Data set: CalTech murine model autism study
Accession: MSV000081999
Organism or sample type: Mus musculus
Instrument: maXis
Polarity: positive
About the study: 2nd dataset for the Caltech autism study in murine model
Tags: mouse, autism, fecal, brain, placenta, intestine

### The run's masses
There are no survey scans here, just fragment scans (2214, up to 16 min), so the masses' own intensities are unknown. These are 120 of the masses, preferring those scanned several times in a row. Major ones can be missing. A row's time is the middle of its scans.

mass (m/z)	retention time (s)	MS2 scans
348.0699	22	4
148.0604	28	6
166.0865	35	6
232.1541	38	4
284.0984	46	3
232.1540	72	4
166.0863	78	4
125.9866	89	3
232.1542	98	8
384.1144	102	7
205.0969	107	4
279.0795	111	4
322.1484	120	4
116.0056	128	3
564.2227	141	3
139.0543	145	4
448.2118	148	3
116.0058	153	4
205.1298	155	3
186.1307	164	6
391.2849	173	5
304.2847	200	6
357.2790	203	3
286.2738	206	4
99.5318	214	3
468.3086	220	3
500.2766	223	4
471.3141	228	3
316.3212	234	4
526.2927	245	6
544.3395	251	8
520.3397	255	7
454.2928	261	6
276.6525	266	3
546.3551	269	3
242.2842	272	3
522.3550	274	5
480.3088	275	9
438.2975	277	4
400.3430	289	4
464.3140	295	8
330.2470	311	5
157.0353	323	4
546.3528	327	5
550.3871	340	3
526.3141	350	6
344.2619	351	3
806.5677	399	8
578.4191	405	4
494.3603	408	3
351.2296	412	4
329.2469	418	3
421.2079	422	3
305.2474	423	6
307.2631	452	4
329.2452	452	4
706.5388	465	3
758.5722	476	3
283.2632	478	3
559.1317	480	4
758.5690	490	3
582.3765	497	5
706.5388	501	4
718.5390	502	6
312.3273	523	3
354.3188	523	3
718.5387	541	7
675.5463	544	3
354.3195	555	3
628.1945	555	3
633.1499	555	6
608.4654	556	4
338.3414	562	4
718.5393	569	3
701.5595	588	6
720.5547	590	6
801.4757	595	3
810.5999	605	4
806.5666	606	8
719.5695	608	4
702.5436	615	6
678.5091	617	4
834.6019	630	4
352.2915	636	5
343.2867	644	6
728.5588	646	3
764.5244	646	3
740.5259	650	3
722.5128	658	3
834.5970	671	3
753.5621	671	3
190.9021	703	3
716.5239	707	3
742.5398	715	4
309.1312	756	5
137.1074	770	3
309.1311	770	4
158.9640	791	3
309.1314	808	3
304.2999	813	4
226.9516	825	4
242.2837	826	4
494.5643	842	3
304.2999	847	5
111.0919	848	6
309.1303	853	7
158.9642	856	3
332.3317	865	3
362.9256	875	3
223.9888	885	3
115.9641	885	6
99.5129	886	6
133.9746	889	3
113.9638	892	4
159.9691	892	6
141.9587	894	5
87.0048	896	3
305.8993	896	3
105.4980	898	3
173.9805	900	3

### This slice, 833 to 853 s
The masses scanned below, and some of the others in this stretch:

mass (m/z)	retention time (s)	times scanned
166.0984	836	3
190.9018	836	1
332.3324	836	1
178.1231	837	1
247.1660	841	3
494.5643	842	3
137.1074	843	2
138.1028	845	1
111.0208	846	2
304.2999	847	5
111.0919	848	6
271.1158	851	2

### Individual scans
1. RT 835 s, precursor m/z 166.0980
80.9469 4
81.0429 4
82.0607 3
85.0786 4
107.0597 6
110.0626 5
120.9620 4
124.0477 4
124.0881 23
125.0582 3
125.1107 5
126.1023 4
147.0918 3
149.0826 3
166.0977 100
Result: The ion is C8H12N3O+. A better scan would help confirm this.

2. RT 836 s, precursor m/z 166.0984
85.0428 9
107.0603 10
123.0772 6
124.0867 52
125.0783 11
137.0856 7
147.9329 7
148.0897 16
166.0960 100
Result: C8H12N3O+; most likely C8H11N3O as [M+H]+. No structure assigned. A better scan would help confirm this. Estimated probability 0.76.
Peaks: 107.0603 C6H7N2+; 124.0867 C6H10N3+; 166.0960 C8H12N3O+ (precursor)
Structure candidates for C8H11N3O [M+H]+, most likely first: 0.07 N-(2,5-dimethylpyrimidin-4-yl)acetamide, CC(=O)Nc1nc(C)ncc1C (in silico); 0.03 CC(=O)Nc1cnc(C)nc1C (in silico); 0.03 CC(=O)Nc1nc(C)cnc1C (in silico); 0.87 something else

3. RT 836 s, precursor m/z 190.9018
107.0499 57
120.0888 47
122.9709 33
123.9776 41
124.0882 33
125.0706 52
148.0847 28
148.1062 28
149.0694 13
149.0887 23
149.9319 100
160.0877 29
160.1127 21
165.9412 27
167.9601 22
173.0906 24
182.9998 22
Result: Unassigned.

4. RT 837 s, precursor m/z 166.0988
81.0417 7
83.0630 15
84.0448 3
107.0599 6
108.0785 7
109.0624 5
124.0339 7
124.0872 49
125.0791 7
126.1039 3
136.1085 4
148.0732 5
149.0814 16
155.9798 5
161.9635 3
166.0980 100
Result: Best ion formula, uncertain: C8H12N3O+. A better scan would help confirm this.

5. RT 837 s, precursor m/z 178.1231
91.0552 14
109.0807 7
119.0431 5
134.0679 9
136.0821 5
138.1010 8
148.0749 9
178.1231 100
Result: C11H16NO+; most likely C11H15NO as [M+H]+. No structure assigned.

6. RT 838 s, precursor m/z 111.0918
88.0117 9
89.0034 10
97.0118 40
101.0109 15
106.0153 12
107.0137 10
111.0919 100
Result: Best ion formula, uncertain: C6H11N2+. A better scan would help confirm this.

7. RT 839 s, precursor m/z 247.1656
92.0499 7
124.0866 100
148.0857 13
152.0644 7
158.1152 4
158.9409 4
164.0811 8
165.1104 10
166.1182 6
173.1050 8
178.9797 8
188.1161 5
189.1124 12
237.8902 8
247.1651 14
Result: Best ion formula, uncertain: C12H19N6+. A better scan would help confirm this. Estimated probability 0.84.
Peaks: 92.0499 C6H6N+; 124.0866 C6H10N3+; 148.0857 C8H10N3+; 189.1124 C10H13N4+; 247.1651 C12H19N6+ (precursor)

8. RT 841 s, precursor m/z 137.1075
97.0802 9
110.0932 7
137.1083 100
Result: Best ion formula, uncertain: C8H13N2+. A better scan would help confirm this.

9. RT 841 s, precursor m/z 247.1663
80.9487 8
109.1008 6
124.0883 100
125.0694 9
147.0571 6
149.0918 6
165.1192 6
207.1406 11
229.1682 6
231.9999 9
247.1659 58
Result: Best ion formula, uncertain: C12H19N6+. A better scan would help confirm this.

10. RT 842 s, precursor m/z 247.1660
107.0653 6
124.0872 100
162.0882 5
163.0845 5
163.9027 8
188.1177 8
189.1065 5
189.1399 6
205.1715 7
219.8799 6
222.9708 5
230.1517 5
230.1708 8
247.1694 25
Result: Best ion formula, uncertain: C12H19N6+. A better scan would help confirm this. Estimated probability 0.89.
Peaks: 124.0872 C6H10N3+; 188.1177 C11H14N3+

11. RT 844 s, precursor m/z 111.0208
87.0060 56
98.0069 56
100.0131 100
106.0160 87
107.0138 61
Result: Best ion formula, uncertain: C3H8ClO2+.

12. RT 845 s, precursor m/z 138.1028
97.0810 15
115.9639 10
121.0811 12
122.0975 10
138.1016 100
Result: Best ion formula, uncertain: C7H12N3+.

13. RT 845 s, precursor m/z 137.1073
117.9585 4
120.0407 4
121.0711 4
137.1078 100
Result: C8H13N2+; most likely C8H12N2 as [M+H]+. No structure assigned.

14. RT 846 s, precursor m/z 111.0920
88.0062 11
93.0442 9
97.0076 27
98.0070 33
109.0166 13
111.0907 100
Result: Best ion formula, uncertain: C6H11N2+. A better scan would help confirm this.

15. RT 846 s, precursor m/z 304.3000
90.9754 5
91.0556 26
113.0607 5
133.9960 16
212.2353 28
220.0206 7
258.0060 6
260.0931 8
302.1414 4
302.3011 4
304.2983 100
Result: The ion is C21H38N+. A better scan would help confirm this.

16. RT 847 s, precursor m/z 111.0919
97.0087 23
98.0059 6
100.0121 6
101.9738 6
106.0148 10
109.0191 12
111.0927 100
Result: Best ion formula, uncertain: C6H11N2+. A better scan would help confirm this.

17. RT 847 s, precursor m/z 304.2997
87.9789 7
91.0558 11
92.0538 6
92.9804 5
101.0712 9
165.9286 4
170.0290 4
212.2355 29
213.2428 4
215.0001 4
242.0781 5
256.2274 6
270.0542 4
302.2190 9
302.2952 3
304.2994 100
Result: Tentatively Benzododecinium, CCCCCCCCCCCC[N+](C)(C)Cc1ccccc1 or a related isomer (C21H38N, [M]+).

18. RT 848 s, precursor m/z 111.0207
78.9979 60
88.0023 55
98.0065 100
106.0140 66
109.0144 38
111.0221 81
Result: Best ion formula, uncertain: C2H8O3P+. A better scan would help confirm this.

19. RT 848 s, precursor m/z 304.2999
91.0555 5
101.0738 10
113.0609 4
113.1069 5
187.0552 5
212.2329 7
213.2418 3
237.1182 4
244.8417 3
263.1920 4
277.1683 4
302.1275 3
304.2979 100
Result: The ion is C21H38N+.

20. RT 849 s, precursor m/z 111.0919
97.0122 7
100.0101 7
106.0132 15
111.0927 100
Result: Best ion formula, uncertain: C6H11N2+.

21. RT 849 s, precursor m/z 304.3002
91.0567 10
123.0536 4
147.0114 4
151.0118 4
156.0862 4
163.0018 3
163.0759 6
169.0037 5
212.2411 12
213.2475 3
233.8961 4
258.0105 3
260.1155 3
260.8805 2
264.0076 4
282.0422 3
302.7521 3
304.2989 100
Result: Best ion formula, uncertain: C21H38N+.

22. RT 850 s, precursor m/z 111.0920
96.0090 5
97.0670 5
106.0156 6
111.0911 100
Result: Best ion formula, uncertain: C6H11N2+.

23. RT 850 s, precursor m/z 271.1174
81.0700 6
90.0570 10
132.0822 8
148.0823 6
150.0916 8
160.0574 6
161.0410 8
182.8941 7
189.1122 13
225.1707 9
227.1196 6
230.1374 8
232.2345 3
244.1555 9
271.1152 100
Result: By mass alone: 150.0916 C9H12NO+, 81.0700 C6H9+.

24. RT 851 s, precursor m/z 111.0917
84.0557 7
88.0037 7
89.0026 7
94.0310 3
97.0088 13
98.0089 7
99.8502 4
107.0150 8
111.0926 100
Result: Best ion formula, uncertain: C6H11N2+.

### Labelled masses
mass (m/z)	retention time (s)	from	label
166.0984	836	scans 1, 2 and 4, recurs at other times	probably C8H11N3O [M+H]+ (perhaps background, or a peak's tail)
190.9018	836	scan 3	unlabelled
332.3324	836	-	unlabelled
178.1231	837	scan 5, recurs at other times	probably C11H15NO [M+H]+ (perhaps background, or a peak's tail)
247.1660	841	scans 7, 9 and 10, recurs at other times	tentatively C12H19N6+ (perhaps background, or a peak's tail)
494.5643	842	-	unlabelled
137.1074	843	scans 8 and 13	probably C8H12N2 [M+H]+
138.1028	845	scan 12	tentatively C7H12N3+
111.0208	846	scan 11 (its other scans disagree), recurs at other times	tentatively C3H8ClO2+ (perhaps background, or a peak's tail)
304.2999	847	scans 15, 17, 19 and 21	tentatively Benzododecinium or an isomer, C21H38N [M]+, usually a lab contaminant
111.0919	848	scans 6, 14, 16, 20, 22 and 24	tentatively C6H11N2+
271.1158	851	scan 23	unlabelled